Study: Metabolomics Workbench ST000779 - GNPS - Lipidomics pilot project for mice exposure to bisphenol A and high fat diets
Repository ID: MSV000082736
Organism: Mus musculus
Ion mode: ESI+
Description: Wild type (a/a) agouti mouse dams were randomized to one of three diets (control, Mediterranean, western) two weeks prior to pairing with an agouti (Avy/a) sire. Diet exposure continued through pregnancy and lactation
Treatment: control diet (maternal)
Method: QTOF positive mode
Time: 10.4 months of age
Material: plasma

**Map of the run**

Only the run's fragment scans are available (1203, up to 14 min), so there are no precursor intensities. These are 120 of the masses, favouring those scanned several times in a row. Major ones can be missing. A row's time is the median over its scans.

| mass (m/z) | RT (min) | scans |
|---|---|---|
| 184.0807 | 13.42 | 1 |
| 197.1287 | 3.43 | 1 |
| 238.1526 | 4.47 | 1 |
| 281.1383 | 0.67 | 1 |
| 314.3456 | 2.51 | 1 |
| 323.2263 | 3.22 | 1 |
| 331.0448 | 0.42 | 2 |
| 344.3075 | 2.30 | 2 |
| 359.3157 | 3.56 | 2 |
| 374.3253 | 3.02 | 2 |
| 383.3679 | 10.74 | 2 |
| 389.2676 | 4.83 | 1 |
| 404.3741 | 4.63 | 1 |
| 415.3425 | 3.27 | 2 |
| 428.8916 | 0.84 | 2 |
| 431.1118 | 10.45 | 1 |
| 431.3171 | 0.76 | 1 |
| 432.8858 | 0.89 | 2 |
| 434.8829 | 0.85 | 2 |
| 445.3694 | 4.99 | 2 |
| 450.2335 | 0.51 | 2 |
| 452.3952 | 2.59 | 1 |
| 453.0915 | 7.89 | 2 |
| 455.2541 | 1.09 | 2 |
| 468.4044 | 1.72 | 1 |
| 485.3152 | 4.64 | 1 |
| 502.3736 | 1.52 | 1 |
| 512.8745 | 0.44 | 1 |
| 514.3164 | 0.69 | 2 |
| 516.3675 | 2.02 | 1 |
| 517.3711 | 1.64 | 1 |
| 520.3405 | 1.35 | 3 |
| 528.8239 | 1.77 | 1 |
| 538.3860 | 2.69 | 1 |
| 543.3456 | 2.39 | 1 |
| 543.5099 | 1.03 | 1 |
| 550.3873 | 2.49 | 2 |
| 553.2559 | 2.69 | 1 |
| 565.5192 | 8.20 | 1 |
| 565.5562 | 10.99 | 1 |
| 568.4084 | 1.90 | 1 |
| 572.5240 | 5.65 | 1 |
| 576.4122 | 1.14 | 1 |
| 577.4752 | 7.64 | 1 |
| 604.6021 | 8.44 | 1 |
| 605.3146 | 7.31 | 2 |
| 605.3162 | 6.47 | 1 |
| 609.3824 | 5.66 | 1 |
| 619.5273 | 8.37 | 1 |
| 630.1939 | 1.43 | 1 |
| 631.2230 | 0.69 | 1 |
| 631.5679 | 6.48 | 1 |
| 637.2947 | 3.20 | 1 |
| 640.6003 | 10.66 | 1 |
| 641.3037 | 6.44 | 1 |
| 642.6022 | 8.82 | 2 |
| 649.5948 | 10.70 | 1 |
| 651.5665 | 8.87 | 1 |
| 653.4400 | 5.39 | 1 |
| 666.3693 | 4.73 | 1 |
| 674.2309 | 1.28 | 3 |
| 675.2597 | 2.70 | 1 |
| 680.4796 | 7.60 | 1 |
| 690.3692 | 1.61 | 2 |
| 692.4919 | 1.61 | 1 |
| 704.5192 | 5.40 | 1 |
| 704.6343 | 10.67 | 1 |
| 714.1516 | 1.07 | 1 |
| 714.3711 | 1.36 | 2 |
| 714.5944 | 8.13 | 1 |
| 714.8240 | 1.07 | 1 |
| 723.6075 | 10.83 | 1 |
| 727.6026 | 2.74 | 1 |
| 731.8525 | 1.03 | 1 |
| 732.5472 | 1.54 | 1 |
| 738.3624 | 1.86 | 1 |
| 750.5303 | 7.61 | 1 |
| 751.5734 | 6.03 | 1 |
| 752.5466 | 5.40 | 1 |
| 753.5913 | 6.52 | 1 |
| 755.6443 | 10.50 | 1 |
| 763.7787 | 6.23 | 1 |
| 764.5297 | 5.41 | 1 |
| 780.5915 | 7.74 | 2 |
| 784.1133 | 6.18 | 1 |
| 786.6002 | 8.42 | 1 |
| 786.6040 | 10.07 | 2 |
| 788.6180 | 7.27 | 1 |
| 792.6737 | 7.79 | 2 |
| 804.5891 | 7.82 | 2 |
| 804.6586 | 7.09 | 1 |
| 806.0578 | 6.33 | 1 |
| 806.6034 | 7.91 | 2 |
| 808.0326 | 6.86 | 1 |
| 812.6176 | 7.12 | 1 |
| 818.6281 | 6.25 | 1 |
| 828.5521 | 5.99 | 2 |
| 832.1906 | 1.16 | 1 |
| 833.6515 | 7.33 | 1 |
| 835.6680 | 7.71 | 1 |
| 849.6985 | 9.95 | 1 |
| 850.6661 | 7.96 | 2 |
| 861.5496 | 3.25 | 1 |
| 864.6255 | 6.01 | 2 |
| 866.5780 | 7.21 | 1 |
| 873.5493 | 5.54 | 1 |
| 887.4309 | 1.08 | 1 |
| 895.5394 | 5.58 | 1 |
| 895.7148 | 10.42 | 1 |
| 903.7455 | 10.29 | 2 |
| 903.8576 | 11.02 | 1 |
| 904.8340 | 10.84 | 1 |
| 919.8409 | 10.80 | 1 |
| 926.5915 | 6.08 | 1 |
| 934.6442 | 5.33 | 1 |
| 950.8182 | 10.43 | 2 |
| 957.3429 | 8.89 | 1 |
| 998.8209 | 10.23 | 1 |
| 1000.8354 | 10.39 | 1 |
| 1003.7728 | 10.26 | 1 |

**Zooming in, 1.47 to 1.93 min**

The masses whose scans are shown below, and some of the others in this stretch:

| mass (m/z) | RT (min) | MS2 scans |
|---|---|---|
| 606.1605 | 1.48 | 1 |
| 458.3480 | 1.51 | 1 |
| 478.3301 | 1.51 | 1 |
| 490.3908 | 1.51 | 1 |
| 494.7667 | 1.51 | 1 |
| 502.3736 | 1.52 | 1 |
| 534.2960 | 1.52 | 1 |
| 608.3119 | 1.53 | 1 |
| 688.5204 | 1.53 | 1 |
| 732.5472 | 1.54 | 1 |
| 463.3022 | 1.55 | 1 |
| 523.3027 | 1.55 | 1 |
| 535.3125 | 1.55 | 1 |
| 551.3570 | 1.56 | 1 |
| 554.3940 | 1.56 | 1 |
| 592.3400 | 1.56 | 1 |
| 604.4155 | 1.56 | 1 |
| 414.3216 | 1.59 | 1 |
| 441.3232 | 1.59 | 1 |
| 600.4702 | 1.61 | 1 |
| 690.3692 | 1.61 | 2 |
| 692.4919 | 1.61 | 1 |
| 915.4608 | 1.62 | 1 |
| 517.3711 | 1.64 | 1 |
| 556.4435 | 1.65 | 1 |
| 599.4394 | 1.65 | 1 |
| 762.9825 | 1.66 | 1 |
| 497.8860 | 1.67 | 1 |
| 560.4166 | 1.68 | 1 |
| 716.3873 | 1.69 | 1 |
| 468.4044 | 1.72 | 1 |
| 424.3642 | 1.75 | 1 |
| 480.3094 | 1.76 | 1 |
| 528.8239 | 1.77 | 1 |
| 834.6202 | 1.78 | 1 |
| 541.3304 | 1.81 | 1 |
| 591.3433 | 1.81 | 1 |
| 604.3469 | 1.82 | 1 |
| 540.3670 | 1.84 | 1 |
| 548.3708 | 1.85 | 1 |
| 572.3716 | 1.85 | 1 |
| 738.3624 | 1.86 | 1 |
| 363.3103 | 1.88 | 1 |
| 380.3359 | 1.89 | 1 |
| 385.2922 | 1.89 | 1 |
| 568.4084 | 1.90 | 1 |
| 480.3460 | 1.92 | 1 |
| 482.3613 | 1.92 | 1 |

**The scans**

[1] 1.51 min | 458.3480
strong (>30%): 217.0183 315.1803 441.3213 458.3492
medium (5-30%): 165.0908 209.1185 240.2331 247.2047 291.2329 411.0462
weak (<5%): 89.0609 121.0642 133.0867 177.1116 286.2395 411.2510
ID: Ion formula C25H48NO6+; adduct and structure open. (p = 0.99).
Peak assignments:
  165.0908: C10H13O2+
  209.1185: C12H17O3+
  240.2331: C15H30NO+
  286.2395: C16H32NO3+ loss of C9H16O3
  315.1803: C16H27O6+ loss of C9H21N
  441.3213: C25H45O6+ loss of NH3
  458.3492: C25H48NO6+ precursor

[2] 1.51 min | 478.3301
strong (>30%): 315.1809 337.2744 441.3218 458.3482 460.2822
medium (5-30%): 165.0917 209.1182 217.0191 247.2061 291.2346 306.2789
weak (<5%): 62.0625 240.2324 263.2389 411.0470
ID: Ion formula C24H49NO6P+; adduct and structure open. Another ion of the same compound would help confirm this.

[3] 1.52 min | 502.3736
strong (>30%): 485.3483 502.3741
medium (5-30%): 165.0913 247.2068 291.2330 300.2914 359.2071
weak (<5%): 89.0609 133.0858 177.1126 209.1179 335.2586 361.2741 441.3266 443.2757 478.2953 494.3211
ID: Ion formula C27H52NO7+; adduct and structure open. (p = 0.90).
Peak assignments:
  165.0913: C10H13O2+
  209.1179: C12H17O3+
  247.2068: C17H27O+
  300.2914: C18H38NO2+
  359.2071: C18H31O7+ loss of C9H21N
  485.3483: C27H49O7+ loss of NH3
  502.3741: C27H52NO7+ precursor

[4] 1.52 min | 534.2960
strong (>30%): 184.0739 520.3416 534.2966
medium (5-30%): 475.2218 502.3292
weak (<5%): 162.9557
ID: Best ion formula, uncertain: C24H50KNO7P+.

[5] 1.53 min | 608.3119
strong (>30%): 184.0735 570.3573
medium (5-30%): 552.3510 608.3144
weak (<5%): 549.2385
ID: Best ion formula, uncertain: C30H52KNO7P+. Another ion of the same compound would help confirm this. Much of the strong signal is not assigned to this ion.

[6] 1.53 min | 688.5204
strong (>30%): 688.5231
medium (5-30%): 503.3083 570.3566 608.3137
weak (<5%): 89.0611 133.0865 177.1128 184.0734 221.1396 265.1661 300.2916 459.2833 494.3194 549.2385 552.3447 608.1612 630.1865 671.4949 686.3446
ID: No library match. No formula scored well. Precursor loses NH3 to 671.4949. By mass alone: 133.0865 C6H13O3+.

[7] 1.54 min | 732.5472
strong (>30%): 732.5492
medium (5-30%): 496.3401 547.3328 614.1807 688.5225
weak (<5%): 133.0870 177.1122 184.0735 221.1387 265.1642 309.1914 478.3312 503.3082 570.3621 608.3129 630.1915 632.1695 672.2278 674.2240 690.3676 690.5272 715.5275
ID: Best ion formula, uncertain: C36H78NO13+. The call may need more than this one scan.

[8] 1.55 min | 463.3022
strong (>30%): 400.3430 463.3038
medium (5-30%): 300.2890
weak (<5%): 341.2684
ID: Ion formula C25H44NaO6+; adduct and structure open. Another ion of the same compound would help confirm this. Much of the strong signal is not assigned to this ion.

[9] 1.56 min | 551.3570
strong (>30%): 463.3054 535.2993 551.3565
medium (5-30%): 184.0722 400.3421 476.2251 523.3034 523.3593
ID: Best ion formula, uncertain: C29H52NaO8+. Another ion of the same compound would help confirm this.

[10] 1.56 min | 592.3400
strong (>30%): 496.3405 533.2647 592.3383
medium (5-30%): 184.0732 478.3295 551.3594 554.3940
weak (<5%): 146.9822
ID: Likely formula C30H52NO7P ([M+Na]+, ion C30H52NNaO7P+). (p = 0.78).
Peak assignments:
  146.9822: C2H5NaO4P+
  533.2647: C27H43NaO7P+ loss of C3H9N
  592.3383: C30H52NNaO7P+ precursor

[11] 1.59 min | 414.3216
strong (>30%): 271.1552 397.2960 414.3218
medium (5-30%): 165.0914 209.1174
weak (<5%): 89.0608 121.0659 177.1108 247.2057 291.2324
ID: Ion formula C23H44NO5+; adduct and structure open. (p = 1.00).
Peak assignments:
  165.0914: C10H13O2+
  209.1174: C12H17O3+
  271.1552: C14H23O5+ loss of C9H21N
  397.2960: C23H41O5+ loss of NH3
  414.3218: C23H44NO5+ precursor

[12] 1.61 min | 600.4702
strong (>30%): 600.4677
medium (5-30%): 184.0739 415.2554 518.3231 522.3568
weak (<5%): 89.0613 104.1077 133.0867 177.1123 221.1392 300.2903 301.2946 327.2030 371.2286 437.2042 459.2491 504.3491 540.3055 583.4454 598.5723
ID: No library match. No formula scored well. Precursor loses NH3 to 583.4454. By mass alone: 133.0867 C6H13O3+, 104.1077 C5H14NO+.

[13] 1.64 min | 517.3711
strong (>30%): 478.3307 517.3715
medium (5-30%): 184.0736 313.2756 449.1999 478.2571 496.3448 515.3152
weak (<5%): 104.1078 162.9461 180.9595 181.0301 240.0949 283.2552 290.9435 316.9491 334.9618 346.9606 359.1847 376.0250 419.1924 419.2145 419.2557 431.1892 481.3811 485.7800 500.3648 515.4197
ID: Best ion formula, uncertain: C26H54NaO8+. Another ion of the same compound would help confirm this.

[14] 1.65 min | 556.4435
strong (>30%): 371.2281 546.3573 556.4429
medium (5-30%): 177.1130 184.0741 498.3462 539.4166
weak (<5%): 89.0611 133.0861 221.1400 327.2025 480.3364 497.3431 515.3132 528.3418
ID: [M+NH4]+ of C28H58O9; a weak lead is Octaethylene glycol monododecyl ether, CCCCCCCCCCCCOCCOCCOCCOCCOCCOCCOCCOCCO or something close to it.

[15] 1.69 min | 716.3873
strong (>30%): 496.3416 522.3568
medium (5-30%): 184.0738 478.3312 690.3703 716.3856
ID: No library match. Ranked ion formulas (unconfirmed): C35H58NO14+ 0.18.

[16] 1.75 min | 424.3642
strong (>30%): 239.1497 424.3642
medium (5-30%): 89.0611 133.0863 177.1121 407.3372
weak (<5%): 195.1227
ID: [M+NH4]+ of C22H46O6; probably Laureth-5, CCCCCCCCCCCCOCCOCCOCCOCCOCCO or a near isomer. (p = 0.78). Likely class: Organooxygen compounds.
Peak assignments:
  239.1497: C10H23O6+ loss of C12H27N
  407.3372: C22H47O6+ loss of NH3
  424.3642: C22H50NO6+ precursor

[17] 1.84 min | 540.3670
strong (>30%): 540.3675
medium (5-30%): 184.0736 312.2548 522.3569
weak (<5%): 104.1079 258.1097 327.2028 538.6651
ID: Best ion formula, uncertain: C26H55NO8P+. (p = 0.72).
Possible structures for C26H54NO8P [M+H]+ (probability):
  0.16 CCCCCCCCCCCCCCCCCC(=O)OCC(COP(=O)([O-])OCC[N+](C)(C)C)OO
  0.03 CCCCCCCCCCCCCCCCCC(=O)C(OP(=O)([O-])OCC[N+](C)(C)C)C(CO)OO
  0.81 none of these
Peak assignments:
  104.1079: C5H14NO+
  184.0736: C5H15NO4P+
  258.1097: C8H21NO6P+
  312.2548: C18H34NO3+
  522.3569: C26H53NO7P+ loss of H2O
  540.3675: C26H55NO8P+ precursor

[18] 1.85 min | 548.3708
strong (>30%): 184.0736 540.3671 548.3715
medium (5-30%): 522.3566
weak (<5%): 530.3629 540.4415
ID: Best ion formula, uncertain: C28H55NO7P+.

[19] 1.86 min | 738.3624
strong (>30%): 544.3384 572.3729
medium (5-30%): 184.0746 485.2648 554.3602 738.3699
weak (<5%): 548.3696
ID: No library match. Ranked ion formulas (unconfirmed): C42H53NNaO9+ 0.20.

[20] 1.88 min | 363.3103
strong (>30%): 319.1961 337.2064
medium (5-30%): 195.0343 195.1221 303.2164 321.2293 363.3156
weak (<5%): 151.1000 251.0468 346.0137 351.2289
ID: Ion formula C20H43O5+; adduct and structure open. Another ion of the same compound would help confirm this. Much of the strong signal is not assigned to this ion.

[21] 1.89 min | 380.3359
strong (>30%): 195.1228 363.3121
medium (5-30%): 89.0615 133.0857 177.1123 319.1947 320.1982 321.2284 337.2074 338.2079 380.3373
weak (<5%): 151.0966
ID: [M+NH4]+ of C20H42O5; probably 3,6,9,12-Tetraoxatetracosan-1-ol, CCCCCCCCCCCCOCCOCCOCCOCCO or a near isomer. (p = 0.74).
Peak assignments:
  151.0966: C6H15O4+
  195.1228: C8H19O5+ loss of C12H27N
  363.3121: C20H43O5+ loss of NH3
  380.3373: C20H46NO5+ precursor

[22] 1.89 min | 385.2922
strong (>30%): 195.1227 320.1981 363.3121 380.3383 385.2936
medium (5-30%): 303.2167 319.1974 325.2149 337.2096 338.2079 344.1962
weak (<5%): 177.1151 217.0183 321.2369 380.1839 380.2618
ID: Comes out with scan 21, and together they fit one molecule, C20H42O5, as [M+NH4]+ there and [M+Na]+ here. So this ion is probably C20H42NaO5+.

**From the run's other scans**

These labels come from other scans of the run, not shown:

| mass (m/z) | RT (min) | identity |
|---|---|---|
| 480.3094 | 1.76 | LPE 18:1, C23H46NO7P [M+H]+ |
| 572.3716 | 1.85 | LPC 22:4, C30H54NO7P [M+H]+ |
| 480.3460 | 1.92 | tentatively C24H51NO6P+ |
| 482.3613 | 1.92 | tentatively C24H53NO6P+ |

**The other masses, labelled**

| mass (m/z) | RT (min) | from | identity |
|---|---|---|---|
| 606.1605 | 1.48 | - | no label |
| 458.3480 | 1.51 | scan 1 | C25H48NO6+, in a PEG-type series, so probably a contaminant |
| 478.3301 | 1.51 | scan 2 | probably C24H49NO6P+ |
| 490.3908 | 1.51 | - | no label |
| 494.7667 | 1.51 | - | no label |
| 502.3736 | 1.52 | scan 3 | C27H52NO7+, in a PEG-type series, so probably a contaminant |
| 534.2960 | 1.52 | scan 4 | tentatively C24H50KNO7P+ |
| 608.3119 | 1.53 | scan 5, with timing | probably [M+K]+ of the molecule that gives 592.3400 (C30H52NO7P) |
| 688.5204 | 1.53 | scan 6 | no label |
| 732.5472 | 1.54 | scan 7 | tentatively C36H78NO13+ |
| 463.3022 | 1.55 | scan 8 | probably C25H44NaO6+ (the spectrum may be mixed) |
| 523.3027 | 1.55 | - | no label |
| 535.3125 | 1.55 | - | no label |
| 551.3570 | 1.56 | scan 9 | tentatively C29H52NaO8+ |
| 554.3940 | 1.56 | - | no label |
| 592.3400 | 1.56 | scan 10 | probably C30H52NO7P [M+Na]+ |
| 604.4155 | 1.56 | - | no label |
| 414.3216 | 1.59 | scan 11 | C23H44NO5+, in a PEG-type series, so probably a contaminant |
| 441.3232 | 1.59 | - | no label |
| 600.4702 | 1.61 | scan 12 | no label |
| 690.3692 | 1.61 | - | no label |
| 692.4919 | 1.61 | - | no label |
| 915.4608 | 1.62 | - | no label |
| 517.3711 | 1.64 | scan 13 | tentatively C26H54NaO8+ |
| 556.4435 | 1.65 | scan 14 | tentatively Octaethylene glycol monododecyl ether or an isomer, C28H58O9 [M+NH4]+, usually a lab contaminant |
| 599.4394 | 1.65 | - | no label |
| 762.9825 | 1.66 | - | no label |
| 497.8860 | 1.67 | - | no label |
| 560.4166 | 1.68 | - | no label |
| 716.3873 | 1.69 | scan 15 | no label |
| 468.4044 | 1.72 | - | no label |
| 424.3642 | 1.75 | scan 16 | likely Laureth-5 or an isomer, C22H46O6 [M+NH4]+, usually a lab contaminant |
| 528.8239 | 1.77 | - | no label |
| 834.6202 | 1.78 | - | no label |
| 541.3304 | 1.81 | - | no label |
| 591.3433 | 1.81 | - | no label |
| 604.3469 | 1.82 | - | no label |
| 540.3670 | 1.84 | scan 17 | tentatively C26H55NO8P+ |
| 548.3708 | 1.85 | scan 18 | tentatively C28H55NO7P+ |
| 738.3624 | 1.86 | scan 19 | no label |
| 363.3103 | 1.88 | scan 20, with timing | probably [M+H]+ of the molecule that gives 380.3359 (likely 3,6,9,12-Tetraoxatetracosan-1-ol or an isomer), usually a lab contaminant |
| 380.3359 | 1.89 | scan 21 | likely 3,6,9,12-Tetraoxatetracosan-1-ol or an isomer, C20H42O5 [M+NH4]+, usually a lab contaminant |
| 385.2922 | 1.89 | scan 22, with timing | probably [M+Na]+ of the molecule that gives 380.3359 (likely 3,6,9,12-Tetraoxatetracosan-1-ol or an isomer), usually a lab contaminant |
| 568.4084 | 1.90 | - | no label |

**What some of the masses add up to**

- At 1.56 min, 2 masses probably come from one molecule, C30H52NO7P: 592.3400 [M+Na]+ and 608.3119 [M+K]+.
- At 1.89 min, 3 masses probably come from one molecule, likely 3,6,9,12-Tetraoxatetracosan-1-ol or an isomer (C20H42O5), usually a lab contaminant: 380.3359 [M+NH4]+, 363.3103 [M+H]+ and 385.2922 [M+Na]+.